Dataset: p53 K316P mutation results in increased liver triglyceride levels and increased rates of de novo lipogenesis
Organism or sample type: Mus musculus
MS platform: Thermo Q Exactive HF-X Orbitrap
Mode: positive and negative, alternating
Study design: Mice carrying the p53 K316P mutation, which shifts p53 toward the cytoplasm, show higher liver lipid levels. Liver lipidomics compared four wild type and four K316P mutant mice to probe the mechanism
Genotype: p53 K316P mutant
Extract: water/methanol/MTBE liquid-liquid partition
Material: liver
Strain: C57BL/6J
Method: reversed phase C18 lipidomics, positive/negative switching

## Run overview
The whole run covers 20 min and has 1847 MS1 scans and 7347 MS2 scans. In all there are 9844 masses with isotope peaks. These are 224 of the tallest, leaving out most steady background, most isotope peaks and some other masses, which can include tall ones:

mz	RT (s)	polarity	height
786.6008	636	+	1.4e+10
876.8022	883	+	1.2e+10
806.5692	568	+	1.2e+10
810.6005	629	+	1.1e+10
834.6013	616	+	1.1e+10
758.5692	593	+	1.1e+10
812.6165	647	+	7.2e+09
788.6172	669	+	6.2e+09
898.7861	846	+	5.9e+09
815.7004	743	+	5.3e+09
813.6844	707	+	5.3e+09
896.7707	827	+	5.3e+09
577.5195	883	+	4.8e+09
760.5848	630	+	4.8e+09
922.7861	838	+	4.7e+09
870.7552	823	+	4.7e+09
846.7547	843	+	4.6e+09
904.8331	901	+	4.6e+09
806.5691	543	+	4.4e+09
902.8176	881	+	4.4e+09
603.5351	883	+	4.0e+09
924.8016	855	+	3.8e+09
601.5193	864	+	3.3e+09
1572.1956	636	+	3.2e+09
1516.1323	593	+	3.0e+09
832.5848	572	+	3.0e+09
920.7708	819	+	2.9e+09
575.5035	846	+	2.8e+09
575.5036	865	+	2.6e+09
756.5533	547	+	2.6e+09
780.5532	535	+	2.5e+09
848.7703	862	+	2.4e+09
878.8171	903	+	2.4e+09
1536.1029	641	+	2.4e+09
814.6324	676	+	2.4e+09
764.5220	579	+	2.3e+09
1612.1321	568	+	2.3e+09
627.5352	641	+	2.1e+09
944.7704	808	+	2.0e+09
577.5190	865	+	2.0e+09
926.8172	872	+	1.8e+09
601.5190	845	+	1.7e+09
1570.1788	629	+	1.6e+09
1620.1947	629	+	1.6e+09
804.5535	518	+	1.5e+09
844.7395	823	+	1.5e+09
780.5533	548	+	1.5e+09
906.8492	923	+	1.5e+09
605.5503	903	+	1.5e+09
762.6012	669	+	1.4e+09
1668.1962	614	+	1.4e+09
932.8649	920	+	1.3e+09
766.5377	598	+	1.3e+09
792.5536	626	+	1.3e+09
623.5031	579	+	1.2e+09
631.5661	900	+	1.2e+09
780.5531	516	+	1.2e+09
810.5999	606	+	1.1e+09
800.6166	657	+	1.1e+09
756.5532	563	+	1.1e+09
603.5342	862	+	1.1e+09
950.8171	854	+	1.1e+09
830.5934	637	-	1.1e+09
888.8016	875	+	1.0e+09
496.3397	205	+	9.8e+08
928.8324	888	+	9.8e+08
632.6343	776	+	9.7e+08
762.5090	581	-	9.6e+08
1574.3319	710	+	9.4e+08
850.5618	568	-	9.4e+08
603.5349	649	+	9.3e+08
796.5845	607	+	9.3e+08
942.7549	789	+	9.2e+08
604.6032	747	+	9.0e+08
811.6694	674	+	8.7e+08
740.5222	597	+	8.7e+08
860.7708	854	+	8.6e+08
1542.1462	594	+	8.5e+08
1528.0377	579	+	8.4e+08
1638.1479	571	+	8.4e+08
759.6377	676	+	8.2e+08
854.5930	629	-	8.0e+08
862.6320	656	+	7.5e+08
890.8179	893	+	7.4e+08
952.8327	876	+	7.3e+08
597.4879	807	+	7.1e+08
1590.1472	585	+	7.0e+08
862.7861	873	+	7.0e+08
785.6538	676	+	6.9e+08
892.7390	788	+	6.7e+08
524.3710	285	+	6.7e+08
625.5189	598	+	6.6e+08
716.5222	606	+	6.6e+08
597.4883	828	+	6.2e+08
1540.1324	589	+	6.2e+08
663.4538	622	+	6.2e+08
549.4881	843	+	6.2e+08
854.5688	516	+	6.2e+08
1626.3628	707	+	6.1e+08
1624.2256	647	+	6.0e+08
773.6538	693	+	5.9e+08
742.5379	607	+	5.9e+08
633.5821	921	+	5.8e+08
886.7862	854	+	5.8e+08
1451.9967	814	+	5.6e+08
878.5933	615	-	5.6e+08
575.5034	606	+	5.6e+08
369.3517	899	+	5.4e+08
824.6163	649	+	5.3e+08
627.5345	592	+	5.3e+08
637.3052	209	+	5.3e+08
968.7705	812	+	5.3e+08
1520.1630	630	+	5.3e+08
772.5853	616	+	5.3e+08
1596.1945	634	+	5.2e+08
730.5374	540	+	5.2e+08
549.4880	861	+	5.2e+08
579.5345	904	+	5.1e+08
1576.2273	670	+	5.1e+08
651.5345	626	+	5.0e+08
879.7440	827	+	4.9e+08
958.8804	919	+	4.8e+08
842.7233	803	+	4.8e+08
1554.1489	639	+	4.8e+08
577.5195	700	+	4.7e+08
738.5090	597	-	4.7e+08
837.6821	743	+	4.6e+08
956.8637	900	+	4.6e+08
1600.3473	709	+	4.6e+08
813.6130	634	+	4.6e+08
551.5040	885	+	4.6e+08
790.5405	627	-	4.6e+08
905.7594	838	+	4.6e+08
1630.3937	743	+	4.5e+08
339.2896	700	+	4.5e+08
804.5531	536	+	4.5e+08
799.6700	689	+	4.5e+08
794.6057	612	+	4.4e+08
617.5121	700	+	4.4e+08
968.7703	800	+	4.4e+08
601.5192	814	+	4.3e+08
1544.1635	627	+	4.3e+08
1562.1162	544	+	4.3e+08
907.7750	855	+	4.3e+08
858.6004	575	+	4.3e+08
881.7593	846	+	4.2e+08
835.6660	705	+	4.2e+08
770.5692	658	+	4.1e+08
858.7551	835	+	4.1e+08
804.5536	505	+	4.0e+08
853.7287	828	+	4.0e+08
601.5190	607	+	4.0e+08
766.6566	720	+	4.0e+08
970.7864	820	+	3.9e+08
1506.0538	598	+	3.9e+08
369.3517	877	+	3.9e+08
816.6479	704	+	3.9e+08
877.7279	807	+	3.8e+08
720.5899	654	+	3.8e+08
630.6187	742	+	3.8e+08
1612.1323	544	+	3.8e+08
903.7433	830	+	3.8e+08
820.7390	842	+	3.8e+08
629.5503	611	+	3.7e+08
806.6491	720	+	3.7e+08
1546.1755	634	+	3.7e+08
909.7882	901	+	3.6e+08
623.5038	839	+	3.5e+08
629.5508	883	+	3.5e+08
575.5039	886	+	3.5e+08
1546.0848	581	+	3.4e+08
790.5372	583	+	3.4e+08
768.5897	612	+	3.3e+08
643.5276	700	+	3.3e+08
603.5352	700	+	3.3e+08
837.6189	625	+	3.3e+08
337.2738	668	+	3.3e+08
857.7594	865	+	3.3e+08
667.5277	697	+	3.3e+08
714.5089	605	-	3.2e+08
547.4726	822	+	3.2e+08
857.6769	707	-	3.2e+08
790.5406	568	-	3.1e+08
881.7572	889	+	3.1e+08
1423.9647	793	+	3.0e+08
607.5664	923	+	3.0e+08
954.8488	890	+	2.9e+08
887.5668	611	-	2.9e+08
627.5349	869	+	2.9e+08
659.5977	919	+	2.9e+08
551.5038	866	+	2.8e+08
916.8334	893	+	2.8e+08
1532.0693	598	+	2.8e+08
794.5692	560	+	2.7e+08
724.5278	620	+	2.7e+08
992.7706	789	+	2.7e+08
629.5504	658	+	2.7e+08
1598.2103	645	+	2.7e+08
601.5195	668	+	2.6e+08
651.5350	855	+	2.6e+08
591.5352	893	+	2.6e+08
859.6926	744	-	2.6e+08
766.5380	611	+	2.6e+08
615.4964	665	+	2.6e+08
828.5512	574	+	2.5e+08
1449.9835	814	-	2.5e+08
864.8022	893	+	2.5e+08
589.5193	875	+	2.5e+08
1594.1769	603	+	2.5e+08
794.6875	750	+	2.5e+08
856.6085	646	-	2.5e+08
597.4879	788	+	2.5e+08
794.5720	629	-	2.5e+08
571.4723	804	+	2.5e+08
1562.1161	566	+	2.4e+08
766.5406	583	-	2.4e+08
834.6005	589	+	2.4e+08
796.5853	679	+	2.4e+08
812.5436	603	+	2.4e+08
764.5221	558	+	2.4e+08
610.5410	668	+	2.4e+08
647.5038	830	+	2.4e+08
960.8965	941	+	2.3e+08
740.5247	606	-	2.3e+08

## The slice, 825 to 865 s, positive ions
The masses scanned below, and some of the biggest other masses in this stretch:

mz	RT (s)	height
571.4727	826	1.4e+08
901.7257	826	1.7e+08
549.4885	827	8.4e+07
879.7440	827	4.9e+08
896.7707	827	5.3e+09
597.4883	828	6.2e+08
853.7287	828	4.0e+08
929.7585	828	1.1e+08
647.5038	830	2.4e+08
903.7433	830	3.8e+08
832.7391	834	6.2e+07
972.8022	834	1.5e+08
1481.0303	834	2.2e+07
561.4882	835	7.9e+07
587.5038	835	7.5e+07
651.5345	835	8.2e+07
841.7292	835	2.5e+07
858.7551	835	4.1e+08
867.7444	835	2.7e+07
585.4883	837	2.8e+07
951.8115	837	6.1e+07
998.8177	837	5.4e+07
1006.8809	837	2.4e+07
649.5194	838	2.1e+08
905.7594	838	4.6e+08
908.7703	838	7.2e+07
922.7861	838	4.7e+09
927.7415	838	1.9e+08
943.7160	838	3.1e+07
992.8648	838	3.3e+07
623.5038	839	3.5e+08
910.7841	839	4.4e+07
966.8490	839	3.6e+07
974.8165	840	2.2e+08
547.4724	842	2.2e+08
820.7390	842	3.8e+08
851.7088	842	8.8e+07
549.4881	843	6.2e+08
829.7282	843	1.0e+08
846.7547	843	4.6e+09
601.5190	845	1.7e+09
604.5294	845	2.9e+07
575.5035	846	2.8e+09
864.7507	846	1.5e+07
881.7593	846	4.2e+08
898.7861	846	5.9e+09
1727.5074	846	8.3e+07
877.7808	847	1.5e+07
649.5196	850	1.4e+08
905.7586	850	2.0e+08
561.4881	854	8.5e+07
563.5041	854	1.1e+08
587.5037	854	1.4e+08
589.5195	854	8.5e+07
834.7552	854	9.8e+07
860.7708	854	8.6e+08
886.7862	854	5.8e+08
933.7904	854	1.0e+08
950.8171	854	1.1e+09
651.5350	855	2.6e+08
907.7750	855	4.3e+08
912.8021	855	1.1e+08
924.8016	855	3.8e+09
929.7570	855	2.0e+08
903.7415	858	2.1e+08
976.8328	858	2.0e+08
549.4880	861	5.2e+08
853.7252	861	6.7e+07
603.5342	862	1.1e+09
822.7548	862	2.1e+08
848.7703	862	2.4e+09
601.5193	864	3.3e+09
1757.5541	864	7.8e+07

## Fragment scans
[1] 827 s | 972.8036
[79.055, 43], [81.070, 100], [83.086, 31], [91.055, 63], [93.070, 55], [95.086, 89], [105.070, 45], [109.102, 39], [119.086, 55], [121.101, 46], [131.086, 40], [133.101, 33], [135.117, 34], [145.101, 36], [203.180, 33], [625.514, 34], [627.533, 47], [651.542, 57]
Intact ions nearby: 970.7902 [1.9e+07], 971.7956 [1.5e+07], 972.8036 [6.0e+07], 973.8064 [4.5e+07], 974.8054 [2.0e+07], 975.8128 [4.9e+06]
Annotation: The ion is C63H106NO6+. Likely class: Glycerolipids.
Annotated peaks: m/z 651.542 C46H69NO+•; m/z 203.180 C15H23+; m/z 145.101 C11H13+; m/z 135.117 C10H15+; m/z 133.101 C10H13+; m/z 131.086 C10H11+; m/z 121.101 C9H13+; m/z 119.086 C9H11+; m/z 109.102 C8H13+; m/z 105.070 C8H9+; m/z 95.086 C7H11+; m/z 93.070 C7H9+; m/z 91.055 C7H7+; m/z 83.086 C6H11+; m/z 81.070 C6H9+; m/z 79.055 C6H7+

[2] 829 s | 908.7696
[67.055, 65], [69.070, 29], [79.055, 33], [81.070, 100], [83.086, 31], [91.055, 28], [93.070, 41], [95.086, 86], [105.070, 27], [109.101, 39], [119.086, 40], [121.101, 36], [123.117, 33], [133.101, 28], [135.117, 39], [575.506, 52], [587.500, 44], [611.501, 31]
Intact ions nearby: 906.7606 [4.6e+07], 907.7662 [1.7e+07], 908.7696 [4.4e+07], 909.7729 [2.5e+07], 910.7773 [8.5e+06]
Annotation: Best ion formula, uncertain: C58H102NO6+.
Annotated peaks: m/z 575.506 C37H67O4+; m/z 135.117 C10H15+; m/z 133.101 C10H13+; m/z 123.117 C9H15+; m/z 121.101 C9H13+; m/z 119.086 C9H11+; m/z 109.101 C8H13+; m/z 105.070 C8H9+; m/z 95.086 C7H11+; m/z 93.070 C7H9+; m/z 91.055 C7H7+; m/z 83.086 C6H11+; m/z 81.070 C6H9+; m/z 79.055 C6H7+; m/z 69.070 C5H9+; m/z 67.055 C5H7+

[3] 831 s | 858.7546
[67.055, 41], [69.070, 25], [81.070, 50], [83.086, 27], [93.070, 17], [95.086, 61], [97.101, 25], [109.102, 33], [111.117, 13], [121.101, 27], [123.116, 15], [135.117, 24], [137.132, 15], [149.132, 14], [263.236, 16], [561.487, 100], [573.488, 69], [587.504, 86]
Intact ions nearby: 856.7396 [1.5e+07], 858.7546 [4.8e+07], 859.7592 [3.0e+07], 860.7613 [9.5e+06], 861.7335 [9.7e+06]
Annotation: triacylglycerol; TG 51:4; C54H96O6; [M+NH4]+.
Annotated peaks: m/z 587.504 C38H67O4+; m/z 573.488 C37H65O4+; m/z 149.132 C11H17+; m/z 137.132 C10H17+; m/z 135.117 C10H15+; m/z 123.116 C9H15+; m/z 121.101 C9H13+; m/z 111.117 C8H15+; m/z 109.102 C8H13+; m/z 97.101 C7H13+; m/z 95.086 C7H11+; m/z 93.070 C7H9+; m/z 83.086 C6H11+; m/z 81.070 C6H9+; m/z 69.070 C5H9+; m/z 67.055 C5H7+

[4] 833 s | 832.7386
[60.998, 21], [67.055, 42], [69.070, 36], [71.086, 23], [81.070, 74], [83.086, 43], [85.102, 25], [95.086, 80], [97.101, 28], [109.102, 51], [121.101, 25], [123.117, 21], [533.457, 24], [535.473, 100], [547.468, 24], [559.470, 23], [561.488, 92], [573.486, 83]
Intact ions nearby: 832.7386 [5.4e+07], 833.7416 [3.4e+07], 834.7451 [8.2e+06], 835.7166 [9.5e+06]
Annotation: triacylglycerol; TG 49:3; C52H94O6; [M+NH4]+.
Annotated peaks: m/z 561.488 C36H65O4+; m/z 535.473 C34H63O4+; m/z 533.457 C34H61O4+; m/z 123.117 C9H15+; m/z 121.101 C9H13+; m/z 109.102 C8H13+; m/z 97.101 C7H13+; m/z 95.086 C7H11+; m/z 85.102 C6H13+; m/z 83.086 C6H11+; m/z 81.070 C6H9+; m/z 71.086 C5H11+; m/z 69.070 C5H9+; m/z 67.055 C5H7+

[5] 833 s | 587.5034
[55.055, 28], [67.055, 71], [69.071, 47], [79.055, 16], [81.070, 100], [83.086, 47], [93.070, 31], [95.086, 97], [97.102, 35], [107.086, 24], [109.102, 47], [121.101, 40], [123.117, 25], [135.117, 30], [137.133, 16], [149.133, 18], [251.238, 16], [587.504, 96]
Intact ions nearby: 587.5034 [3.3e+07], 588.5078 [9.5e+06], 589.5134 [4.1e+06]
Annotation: Elutes with scan 3, whose fragments include this mass, so it may be a piece formed before the scan. From this scan alone: The ion is C38H67O4+. Likely class: Glycerolipids.
Annotated peaks: m/z 587.504 precursor; m/z 251.238 C17H31O+; m/z 149.133 C11H17+; m/z 137.133 C10H17+; m/z 135.117 C10H15+; m/z 123.117 C9H15+; m/z 121.101 C9H13+; m/z 109.102 C8H13+; m/z 107.086 C8H11+; m/z 97.102 C7H13+; m/z 95.086 C7H11+; m/z 93.070 C7H9+; m/z 83.086 C6H11+; m/z 81.070 C6H9+; m/z 79.055 C6H7+; m/z 69.071 C5H9+; m/z 67.055 C5H7+; m/z 55.055 C4H7+

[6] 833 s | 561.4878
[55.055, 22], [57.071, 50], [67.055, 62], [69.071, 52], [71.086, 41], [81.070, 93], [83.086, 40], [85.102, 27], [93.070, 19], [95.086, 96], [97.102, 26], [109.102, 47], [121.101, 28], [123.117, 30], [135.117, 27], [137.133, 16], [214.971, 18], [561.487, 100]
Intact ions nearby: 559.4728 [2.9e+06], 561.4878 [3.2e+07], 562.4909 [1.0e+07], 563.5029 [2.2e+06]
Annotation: Appears at about the same time as scan 4, which has this ion among its fragments, so it may be a piece broken off in the ion source. Going by this scan only: The ion is C36H65O4+.
Annotated peaks: m/z 561.487 precursor; m/z 137.133 C10H17+; m/z 135.117 C10H15+; m/z 123.117 C9H15+; m/z 121.101 C9H13+; m/z 109.102 C8H13+; m/z 97.102 C7H13+; m/z 95.086 C7H11+; m/z 93.070 C7H9+; m/z 85.102 C6H13+; m/z 83.086 C6H11+; m/z 81.070 C6H9+; m/z 71.086 C5H11+; m/z 69.071 C5H9+; m/z 67.055 C5H7+; m/z 57.071 C4H9+; m/z 55.055 C4H7+

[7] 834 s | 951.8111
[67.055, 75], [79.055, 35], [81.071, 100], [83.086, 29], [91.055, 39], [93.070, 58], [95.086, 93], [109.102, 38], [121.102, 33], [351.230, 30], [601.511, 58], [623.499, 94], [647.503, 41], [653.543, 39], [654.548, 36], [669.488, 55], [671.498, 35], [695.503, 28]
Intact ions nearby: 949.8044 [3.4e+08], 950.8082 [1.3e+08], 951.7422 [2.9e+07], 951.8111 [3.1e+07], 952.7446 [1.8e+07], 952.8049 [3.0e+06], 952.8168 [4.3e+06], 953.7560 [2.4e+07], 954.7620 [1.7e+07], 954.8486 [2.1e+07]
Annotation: Best ion formula, uncertain: C60H107N2O6+. This ion alone may not settle the call.
Annotated peaks: m/z 669.488 C40H65N2O6+; m/z 654.548 C42H72NO4+; m/z 647.503 C38H67N2O6+; m/z 601.511 C38H67NO4+•; m/z 351.230 C19H31N2O4+; m/z 121.102 C9H13+; m/z 109.102 C8H13+; m/z 95.086 C7H11+; m/z 93.070 C7H9+; m/z 91.055 C7H7+; m/z 83.086 C6H11+; m/z 81.071 C6H9+; m/z 79.055 C6H7+; m/z 67.055 C5H7+

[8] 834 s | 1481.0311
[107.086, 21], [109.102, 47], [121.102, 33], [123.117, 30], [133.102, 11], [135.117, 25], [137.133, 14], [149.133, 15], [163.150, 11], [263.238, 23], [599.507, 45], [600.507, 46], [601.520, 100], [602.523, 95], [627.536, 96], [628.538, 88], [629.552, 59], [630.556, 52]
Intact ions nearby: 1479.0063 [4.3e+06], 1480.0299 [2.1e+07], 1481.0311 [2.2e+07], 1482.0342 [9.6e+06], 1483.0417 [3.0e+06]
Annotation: The ion is C83H149O17P2+. What was isolated is the M+1 isotope of that ion.

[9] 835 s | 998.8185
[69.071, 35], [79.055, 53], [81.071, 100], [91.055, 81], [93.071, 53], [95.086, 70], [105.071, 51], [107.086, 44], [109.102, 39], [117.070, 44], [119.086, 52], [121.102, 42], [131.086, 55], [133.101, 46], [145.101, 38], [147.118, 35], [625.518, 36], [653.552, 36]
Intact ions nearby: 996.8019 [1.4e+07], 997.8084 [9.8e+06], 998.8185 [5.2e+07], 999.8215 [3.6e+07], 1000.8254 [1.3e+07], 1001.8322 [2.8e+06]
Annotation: The ion is C65H108NO6+. Likely class: Glycerolipids.
Annotated peaks: m/z 653.552 C43H73O4+; m/z 147.118 C11H15+; m/z 145.101 C11H13+; m/z 133.101 C10H13+; m/z 131.086 C10H11+; m/z 121.102 C9H13+; m/z 119.086 C9H11+; m/z 117.070 C9H9+; m/z 109.102 C8H13+; m/z 107.086 C8H11+; m/z 105.071 C8H9+; m/z 95.086 C7H11+; m/z 93.071 C7H9+; m/z 91.055 C7H7+; m/z 81.071 C6H9+; m/z 79.055 C6H7+; m/z 69.071 C5H9+

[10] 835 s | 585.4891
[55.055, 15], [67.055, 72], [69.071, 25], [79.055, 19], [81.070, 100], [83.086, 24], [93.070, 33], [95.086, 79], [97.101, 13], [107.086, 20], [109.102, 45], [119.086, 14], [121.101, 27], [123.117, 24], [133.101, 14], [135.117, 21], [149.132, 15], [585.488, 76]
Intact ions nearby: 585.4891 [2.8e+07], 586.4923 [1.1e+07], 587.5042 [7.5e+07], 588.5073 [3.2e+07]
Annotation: The ion is C38H65O4+. Likely class: Glycerolipids.
Annotated peaks: m/z 585.488 precursor; m/z 149.132 C11H17+; m/z 135.117 C10H15+; m/z 133.101 C10H13+; m/z 123.117 C9H15+; m/z 121.101 C9H13+; m/z 119.086 C9H11+; m/z 109.102 C8H13+; m/z 107.086 C8H11+; m/z 97.101 C7H13+; m/z 95.086 C7H11+; m/z 93.070 C7H9+; m/z 83.086 C6H11+; m/z 81.070 C6H9+; m/z 79.055 C6H7+; m/z 69.071 C5H9+; m/z 67.055 C5H7+; m/z 55.055 C4H7+

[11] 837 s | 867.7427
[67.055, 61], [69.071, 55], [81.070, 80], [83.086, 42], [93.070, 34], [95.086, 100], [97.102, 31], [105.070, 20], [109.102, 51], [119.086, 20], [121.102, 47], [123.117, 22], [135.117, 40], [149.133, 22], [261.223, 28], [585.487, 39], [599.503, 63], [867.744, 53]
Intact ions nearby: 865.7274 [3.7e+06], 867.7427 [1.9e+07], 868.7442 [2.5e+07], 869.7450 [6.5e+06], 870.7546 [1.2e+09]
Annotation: By mass alone: 149.133 C11H17+, 135.117 C10H15+, 123.117 C9H15+, 121.102 C9H13+, 119.086 C9H11+, 109.102 C8H13+, 105.070 C8H9+, 97.102 C7H13+, 95.086 C7H11+, 93.070 C7H9+, 83.086 C6H11+, 81.070 C6H9+, 69.071 C5H9+, 67.055 C5H7+.

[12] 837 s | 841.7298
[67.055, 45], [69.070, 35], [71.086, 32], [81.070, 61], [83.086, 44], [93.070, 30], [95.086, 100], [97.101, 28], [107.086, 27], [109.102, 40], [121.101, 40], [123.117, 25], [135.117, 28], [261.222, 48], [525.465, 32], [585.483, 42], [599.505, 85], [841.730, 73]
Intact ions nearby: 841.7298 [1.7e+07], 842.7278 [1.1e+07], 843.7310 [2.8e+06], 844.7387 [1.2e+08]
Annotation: Appears at about the same time as scan 3, and together they fit one molecule, C54H96O6, as [M+NH4]+ there and [M+H]+ here. So this ion is probably C54H97O6+.
Annotated peaks: m/z 841.730 precursor; m/z 599.505 C39H67O4+; m/z 261.222 C18H29O+; m/z 135.117 C10H15+; m/z 123.117 C9H15+; m/z 121.101 C9H13+; m/z 109.102 C8H13+; m/z 107.086 C8H11+; m/z 97.101 C7H13+; m/z 95.086 C7H11+; m/z 93.070 C7H9+; m/z 83.086 C6H11+; m/z 81.070 C6H9+; m/z 71.086 C5H11+; m/z 69.070 C5H9+; m/z 67.055 C5H7+

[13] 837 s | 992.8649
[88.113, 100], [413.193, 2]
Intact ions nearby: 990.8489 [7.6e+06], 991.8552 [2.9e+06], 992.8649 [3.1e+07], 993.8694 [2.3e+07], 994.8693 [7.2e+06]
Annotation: Best ion formula, uncertain: C64H114NO6+.
Annotated peaks: m/z 88.113 C5H14N+

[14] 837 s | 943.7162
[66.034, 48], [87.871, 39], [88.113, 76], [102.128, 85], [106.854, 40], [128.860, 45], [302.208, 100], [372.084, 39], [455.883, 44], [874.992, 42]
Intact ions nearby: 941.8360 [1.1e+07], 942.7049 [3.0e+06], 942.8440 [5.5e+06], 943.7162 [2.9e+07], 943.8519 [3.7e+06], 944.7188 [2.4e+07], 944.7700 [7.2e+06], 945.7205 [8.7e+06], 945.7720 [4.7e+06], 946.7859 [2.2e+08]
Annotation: The ion is C59H100KO6+. This ion alone may not settle the call. Much of the strong signal is not assigned to this ion.

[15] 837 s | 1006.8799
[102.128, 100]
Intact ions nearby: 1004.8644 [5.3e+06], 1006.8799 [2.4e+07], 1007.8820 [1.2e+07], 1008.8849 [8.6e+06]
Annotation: Best ion formula, uncertain: C65H116NO6+.
Annotated peaks: m/z 102.128 C6H16N+

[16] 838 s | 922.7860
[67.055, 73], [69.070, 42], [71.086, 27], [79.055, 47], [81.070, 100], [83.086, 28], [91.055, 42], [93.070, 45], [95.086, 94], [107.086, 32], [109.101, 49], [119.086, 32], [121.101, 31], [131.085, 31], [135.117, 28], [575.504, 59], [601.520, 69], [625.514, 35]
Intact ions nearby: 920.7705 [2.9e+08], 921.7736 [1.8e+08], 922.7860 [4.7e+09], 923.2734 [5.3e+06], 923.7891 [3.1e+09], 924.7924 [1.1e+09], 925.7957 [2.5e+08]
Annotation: Appears at about the same time as scan 14, and together they fit one molecule, C59H100O6, as [M+K]+ there and [M+NH4]+ here. So this ion is probably C59H104NO6+.
Annotated peaks: m/z 601.520 C39H69O4+; m/z 575.504 C37H67O4+; m/z 135.117 C10H15+; m/z 131.085 C10H11+; m/z 121.101 C9H13+; m/z 119.086 C9H11+; m/z 109.101 C8H13+; m/z 107.086 C8H11+; m/z 95.086 C7H11+; m/z 93.070 C7H9+; m/z 91.055 C7H7+; m/z 83.086 C6H11+; m/z 81.070 C6H9+; m/z 79.055 C6H7+; m/z 71.086 C5H11+; m/z 69.070 C5H9+; m/z 67.055 C5H7+

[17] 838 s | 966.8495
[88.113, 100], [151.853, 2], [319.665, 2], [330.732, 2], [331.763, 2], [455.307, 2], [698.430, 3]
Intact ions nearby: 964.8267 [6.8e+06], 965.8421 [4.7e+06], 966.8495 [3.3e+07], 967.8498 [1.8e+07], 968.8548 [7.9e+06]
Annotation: Best ion formula, uncertain: C62H112NO6+.

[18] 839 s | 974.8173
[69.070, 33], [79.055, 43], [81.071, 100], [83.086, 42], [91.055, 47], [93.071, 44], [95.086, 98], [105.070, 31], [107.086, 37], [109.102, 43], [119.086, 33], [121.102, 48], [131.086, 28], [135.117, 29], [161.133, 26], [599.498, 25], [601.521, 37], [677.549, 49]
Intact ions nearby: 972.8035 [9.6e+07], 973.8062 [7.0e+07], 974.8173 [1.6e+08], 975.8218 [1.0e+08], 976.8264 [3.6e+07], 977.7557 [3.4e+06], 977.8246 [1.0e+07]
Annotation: Level 3: TG 60:9 | C63H104O6 | [M+NH4]+.
Annotated peaks: m/z 601.521 C39H69O4+; m/z 161.133 C12H17+; m/z 135.117 C10H15+; m/z 131.086 C10H11+; m/z 121.102 C9H13+; m/z 119.086 C9H11+; m/z 109.102 C8H13+; m/z 107.086 C8H11+; m/z 105.070 C8H9+; m/z 95.086 C7H11+; m/z 93.071 C7H9+; m/z 91.055 C7H7+; m/z 83.086 C6H11+; m/z 81.071 C6H9+; m/z 79.055 C6H7+; m/z 69.070 C5H9+

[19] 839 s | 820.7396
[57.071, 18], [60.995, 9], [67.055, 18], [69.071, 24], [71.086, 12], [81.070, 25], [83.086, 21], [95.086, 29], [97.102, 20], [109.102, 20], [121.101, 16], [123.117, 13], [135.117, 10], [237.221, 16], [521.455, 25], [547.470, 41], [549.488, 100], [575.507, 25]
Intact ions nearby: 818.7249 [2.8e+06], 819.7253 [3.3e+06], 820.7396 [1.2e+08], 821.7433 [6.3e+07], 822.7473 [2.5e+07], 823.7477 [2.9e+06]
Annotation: Level 3: TG 48:2 | C51H94O6 | [M+NH4]+.
Annotated peaks: m/z 575.507 C37H67O4+; m/z 549.488 C35H65O4+; m/z 237.221 C16H29O+; m/z 135.117 C10H15+; m/z 123.117 C9H15+; m/z 121.101 C9H13+; m/z 109.102 C8H13+; m/z 97.102 C7H13+; m/z 95.086 C7H11+; m/z 83.086 C6H11+; m/z 81.070 C6H9+; m/z 71.086 C5H11+; m/z 69.071 C5H9+; m/z 67.055 C5H7+; m/z 57.071 C4H9+

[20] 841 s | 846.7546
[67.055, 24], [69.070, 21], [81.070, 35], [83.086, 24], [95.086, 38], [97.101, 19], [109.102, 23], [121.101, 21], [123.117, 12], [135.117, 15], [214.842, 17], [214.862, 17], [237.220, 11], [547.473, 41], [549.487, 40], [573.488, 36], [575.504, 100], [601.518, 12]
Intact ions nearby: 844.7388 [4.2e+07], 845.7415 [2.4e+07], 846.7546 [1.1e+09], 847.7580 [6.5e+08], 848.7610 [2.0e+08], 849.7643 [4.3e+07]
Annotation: [M+NH4]+ of TG 50:3, C53H96O6 (rule-based lipid annotation).
Annotated peaks: m/z 575.504 C37H67O4+; m/z 573.488 C37H65O4+; m/z 547.473 C35H63O4+; m/z 135.117 C10H15+; m/z 123.117 C9H15+; m/z 121.101 C9H13+; m/z 109.102 C8H13+; m/z 97.101 C7H13+; m/z 95.086 C7H11+; m/z 83.086 C6H11+; m/z 81.070 C6H9+; m/z 69.070 C5H9+; m/z 67.055 C5H7+

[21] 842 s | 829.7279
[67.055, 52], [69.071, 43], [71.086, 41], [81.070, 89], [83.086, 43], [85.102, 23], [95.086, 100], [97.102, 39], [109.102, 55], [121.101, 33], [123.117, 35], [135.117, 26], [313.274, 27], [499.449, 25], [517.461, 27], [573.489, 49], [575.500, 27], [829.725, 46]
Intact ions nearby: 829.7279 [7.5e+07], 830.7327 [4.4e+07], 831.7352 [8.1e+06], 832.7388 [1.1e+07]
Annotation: Elutes with scan 20, and the two masses fit one molecule, C53H96O6, as [M+NH4]+ there and [M+H]+ here. That would make the ion C53H97O6+.
Annotated peaks: m/z 829.725 precursor; m/z 573.489 C37H65O4+; m/z 313.274 C19H37O3+; m/z 135.117 C10H15+; m/z 123.117 C9H15+; m/z 121.101 C9H13+; m/z 109.102 C8H13+; m/z 97.102 C7H13+; m/z 95.086 C7H11+; m/z 85.102 C6H13+; m/z 83.086 C6H11+; m/z 81.070 C6H9+; m/z 71.086 C5H11+; m/z 69.071 C5H9+; m/z 67.055 C5H7+

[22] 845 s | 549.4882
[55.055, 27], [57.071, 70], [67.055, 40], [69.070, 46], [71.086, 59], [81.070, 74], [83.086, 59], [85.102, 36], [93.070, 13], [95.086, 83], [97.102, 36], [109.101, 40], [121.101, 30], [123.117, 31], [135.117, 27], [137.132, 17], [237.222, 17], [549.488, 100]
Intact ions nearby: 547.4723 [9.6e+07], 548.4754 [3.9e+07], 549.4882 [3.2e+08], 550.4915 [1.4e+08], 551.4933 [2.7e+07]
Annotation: Comes out with scan 19, which has this ion among its fragments, so it may be a piece broken off in the ion source. Going by this scan only: The ion is C35H65O4+. Likely class: Glycerolipids.
Annotated peaks: m/z 549.488 precursor; m/z 237.222 C16H29O+; m/z 137.132 C10H17+; m/z 135.117 C10H15+; m/z 123.117 C9H15+; m/z 121.101 C9H13+; m/z 109.101 C8H13+; m/z 97.102 C7H13+; m/z 95.086 C7H11+; m/z 93.070 C7H9+; m/z 85.102 C6H13+; m/z 83.086 C6H11+; m/z 81.070 C6H9+; m/z 71.086 C5H11+; m/z 69.070 C5H9+; m/z 67.055 C5H7+; m/z 57.071 C4H9+; m/z 55.055 C4H7+

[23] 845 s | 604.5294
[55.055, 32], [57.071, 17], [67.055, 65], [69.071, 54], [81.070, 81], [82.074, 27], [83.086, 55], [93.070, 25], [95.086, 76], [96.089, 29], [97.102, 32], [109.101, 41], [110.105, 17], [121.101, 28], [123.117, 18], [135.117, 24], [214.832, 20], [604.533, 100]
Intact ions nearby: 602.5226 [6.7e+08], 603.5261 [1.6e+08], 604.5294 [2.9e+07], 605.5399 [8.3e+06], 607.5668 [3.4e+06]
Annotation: Best ion formula, uncertain: C38H70NO4+. This ion alone may not settle the call.
Annotated peaks: m/z 604.533 precursor; m/z 135.117 C10H15+; m/z 123.117 C9H15+; m/z 121.101 C9H13+; m/z 109.101 C8H13+; m/z 97.102 C7H13+; m/z 95.086 C7H11+; m/z 93.070 C7H9+; m/z 83.086 C6H11+; m/z 81.070 C6H9+; m/z 69.071 C5H9+; m/z 67.055 C5H7+; m/z 57.071 C4H9+; m/z 55.055 C4H7+

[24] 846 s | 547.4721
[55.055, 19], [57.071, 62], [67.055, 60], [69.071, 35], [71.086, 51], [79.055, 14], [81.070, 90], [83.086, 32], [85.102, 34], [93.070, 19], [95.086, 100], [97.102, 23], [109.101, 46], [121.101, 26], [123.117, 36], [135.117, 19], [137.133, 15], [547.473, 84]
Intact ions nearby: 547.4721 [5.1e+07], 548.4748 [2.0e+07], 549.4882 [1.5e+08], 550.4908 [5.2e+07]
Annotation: Elutes with scan 20, whose fragments include this mass, so it may be a piece broken off in the ion source. From this scan alone: C35H63O4+; most likely C35H64O5 as [M+H-H2O]+. No structure assigned. Likely class: Glycerolipids.
Annotated peaks: m/z 547.473 precursor; m/z 137.133 C10H17+; m/z 135.117 C10H15+; m/z 123.117 C9H15+; m/z 121.101 C9H13+; m/z 109.101 C8H13+; m/z 97.102 C7H13+; m/z 95.086 C7H11+; m/z 93.070 C7H9+; m/z 85.102 C6H13+; m/z 83.086 C6H11+; m/z 81.070 C6H9+; m/z 79.055 C6H7+; m/z 71.086 C5H11+; m/z 69.071 C5H9+; m/z 67.055 C5H7+; m/z 57.071 C4H9+; m/z 55.055 C4H7+

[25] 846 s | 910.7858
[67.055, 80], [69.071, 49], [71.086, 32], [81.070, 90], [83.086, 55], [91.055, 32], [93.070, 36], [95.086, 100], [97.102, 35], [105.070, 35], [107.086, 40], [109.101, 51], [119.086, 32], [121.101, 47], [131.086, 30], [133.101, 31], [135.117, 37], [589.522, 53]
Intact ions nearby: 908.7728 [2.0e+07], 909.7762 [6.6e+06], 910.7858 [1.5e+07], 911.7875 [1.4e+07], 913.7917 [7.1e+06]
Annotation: Level 3: TG 55:6 | C58H100O6 | [M+NH4]+.
Annotated peaks: m/z 589.522 C38H69O4+; m/z 135.117 C10H15+; m/z 133.101 C10H13+; m/z 131.086 C10H11+; m/z 121.101 C9H13+; m/z 119.086 C9H11+; m/z 109.101 C8H13+; m/z 107.086 C8H11+; m/z 105.070 C8H9+; m/z 97.102 C7H13+; m/z 95.086 C7H11+; m/z 93.070 C7H9+; m/z 91.055 C7H7+; m/z 83.086 C6H11+; m/z 81.070 C6H9+; m/z 71.086 C5H11+; m/z 69.071 C5H9+; m/z 67.055 C5H7+

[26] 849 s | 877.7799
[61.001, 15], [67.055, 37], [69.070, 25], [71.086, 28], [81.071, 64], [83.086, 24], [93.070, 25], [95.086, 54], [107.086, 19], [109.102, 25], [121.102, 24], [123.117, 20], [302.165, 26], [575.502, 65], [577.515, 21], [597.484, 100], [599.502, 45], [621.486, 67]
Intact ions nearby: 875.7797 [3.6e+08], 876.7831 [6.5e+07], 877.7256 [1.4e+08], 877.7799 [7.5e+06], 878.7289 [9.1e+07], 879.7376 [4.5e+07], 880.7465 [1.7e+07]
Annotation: By mass alone: 123.117 C9H15+, 121.102 C9H13+, 109.102 C8H13+, 107.086 C8H11+, 95.086 C7H11+, 93.070 C7H9+, 83.086 C6H11+, 81.071 C6H9+, 71.086 C5H11+, 69.070 C5H9+, 67.055 C5H7+. The spectrum may be mixed.

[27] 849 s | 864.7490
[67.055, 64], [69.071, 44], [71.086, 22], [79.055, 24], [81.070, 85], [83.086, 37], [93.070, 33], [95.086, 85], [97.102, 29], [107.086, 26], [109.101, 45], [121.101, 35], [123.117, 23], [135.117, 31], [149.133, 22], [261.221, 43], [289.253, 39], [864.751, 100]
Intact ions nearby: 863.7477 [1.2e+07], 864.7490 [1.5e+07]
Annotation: By mass alone: 149.133 C11H17+, 135.117 C10H15+, 123.117 C9H15+, 121.101 C9H13+, 109.101 C8H13+, 107.086 C8H11+, 97.102 C7H13+, 95.086 C7H11+, 93.070 C7H9+, 83.086 C6H11+, 81.070 C6H9+, 79.055 C6H7+, 71.086 C5H11+, 69.071 C5H9+, 67.055 C5H7+.

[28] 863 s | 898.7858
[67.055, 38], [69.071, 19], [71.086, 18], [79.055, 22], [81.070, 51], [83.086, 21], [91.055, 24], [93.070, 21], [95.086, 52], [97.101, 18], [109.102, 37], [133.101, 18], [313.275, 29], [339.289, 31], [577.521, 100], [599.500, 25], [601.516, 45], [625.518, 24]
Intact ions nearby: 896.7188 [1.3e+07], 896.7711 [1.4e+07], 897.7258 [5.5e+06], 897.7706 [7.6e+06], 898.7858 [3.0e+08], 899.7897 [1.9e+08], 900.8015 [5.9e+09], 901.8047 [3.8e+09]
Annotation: Best ion formula, uncertain: C57H104NO6+.
Annotated peaks: m/z 577.521 C37H69O4+; m/z 313.275 C19H37O3+; m/z 109.102 C8H13+; m/z 97.101 C7H13+; m/z 95.086 C7H11+; m/z 93.070 C7H9+; m/z 91.055 C7H7+; m/z 83.086 C6H11+; m/z 81.070 C6H9+; m/z 79.055 C6H7+; m/z 71.086 C5H11+; m/z 69.071 C5H9+; m/z 67.055 C5H7+

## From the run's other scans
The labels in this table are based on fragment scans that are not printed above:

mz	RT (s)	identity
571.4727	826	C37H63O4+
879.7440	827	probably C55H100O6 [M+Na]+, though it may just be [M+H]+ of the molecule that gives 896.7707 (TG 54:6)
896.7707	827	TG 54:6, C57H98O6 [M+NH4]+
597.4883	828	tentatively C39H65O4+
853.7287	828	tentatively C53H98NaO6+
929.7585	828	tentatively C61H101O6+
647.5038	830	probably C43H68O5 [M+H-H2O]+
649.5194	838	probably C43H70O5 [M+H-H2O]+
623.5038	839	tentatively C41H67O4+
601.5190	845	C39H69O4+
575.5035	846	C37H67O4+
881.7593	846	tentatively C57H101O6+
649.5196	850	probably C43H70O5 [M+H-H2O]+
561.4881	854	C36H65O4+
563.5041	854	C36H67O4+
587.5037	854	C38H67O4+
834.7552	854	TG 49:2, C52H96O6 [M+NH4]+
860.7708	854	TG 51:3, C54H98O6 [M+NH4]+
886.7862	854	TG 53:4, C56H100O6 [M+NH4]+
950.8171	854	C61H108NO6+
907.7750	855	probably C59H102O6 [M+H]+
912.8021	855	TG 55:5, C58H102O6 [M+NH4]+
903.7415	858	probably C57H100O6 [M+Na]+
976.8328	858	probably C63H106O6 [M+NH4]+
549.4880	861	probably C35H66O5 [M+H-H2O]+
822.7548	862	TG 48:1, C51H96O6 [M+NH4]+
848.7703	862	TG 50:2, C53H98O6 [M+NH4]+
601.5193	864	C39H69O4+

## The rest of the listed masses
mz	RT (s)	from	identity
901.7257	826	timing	probably [M+Na]+ of the molecule that gives 896.7707 (TG 54:6)
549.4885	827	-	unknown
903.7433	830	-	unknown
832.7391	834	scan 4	TG 49:3, C52H94O6 [M+NH4]+
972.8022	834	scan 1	C63H106NO6+
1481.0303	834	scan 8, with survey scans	probably an isotope peak of 1480.0303
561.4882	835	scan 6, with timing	C36H65O4+, probably an in-source fragment of the molecule that gives 832.7391 (TG 49:3)
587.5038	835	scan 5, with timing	C38H67O4+, probably an in-source fragment of the molecule that gives 858.7551 (TG 51:4)
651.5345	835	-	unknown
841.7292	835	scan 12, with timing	probably [M+H]+ of the molecule that gives 858.7551 (TG 51:4)
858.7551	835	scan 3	TG 51:4, C54H96O6 [M+NH4]+
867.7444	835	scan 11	unknown
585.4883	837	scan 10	C38H65O4+
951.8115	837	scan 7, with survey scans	probably an isotope peak of 948.8010, and not the ion that its scan alone suggests
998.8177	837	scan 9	C65H108NO6+
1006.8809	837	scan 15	tentatively C65H116NO6+
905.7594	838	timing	probably [M+H]+ of the molecule that gives 922.7861 (tentatively C59H100O6)
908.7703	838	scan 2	tentatively C58H102NO6+
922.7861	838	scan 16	tentatively C59H104NO6+, which with 905.7594, 927.7415 and 943.7160 fits [M+NH4]+ of C59H100O6
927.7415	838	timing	probably [M+Na]+ of the molecule that gives 922.7861 (tentatively C59H100O6)
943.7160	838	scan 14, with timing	probably [M+K]+ of the molecule that gives 922.7861 (tentatively C59H100O6)
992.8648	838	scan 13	tentatively C64H114NO6+
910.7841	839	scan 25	TG 55:6, C58H100O6 [M+NH4]+
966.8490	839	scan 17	tentatively C62H112NO6+
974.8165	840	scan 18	TG 60:9, C63H104O6 [M+NH4]+
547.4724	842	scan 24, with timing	C35H63O4+, probably an in-source fragment of the molecule that gives 846.7547 (TG 50:3)
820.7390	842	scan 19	TG 48:2, C51H94O6 [M+NH4]+
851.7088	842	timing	probably [M+Na]+ of the molecule that gives 846.7547 (TG 50:3)
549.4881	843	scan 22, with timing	C35H65O4+, probably an in-source fragment of the molecule that gives 820.7390 (TG 48:2)
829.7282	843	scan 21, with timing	probably [M+H]+ of the molecule that gives 846.7547 (TG 50:3)
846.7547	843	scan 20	TG 50:3, C53H96O6 [M+NH4]+
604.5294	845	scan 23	tentatively C38H70NO4+
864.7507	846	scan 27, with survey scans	probably an isotope peak of 863.7505
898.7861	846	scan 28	tentatively C57H104NO6+
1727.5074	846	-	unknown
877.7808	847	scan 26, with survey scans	probably an isotope peak of 872.7708
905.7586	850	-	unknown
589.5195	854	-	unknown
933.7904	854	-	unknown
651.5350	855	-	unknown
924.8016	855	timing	probably [M+NH4]+ of the molecule that gives 907.7750 (C59H102O6)
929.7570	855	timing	probably [M+Na]+ of the molecule that gives 907.7750 (C59H102O6)
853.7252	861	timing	probably [M+Na]+ of the molecule that gives 848.7703 (TG 50:2)
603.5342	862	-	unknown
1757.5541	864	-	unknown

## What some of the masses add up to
- At 827 s, 2 masses probably come from one molecule, TG 54:6 (C57H98O6): 896.7707 [M+NH4]+ and 901.7257 [M+Na]+.
- At 834 s, 2 masses probably come from one molecule, TG 49:3 (C52H94O6): 832.7391 [M+NH4]+ and 561.4882 fragment.
- At 835 s, 3 masses probably come from one molecule, TG 51:4 (C54H96O6): 858.7551 [M+NH4]+, 841.7292 [M+H]+ and 587.5038 fragment.
- At 838 s, 4 masses probably come from one molecule, C59H100O6: 922.7861 [M+NH4]+, 905.7594 [M+H]+, 927.7415 [M+Na]+ and 943.7160 [M+K]+.
- At 842 s, 2 masses probably come from one molecule, TG 48:2 (C51H94O6): 820.7390 [M+NH4]+ and 549.4881 fragment.
- At 843 s, 4 masses probably come from one molecule, TG 50:3 (C53H96O6): 846.7547 [M+NH4]+, 829.7282 [M+H]+, 851.7088 [M+Na]+ and 547.4724 fragment.
- At 855 s, 3 masses probably come from one molecule, C59H102O6: 907.7750 [M+H]+, 929.7570 [M+Na]+ and 924.8016 [M+NH4]+.
- At 862 s, 2 masses probably come from one molecule, TG 50:2 (C53H98O6): 848.7703 [M+NH4]+ and 853.7252 [M+Na]+.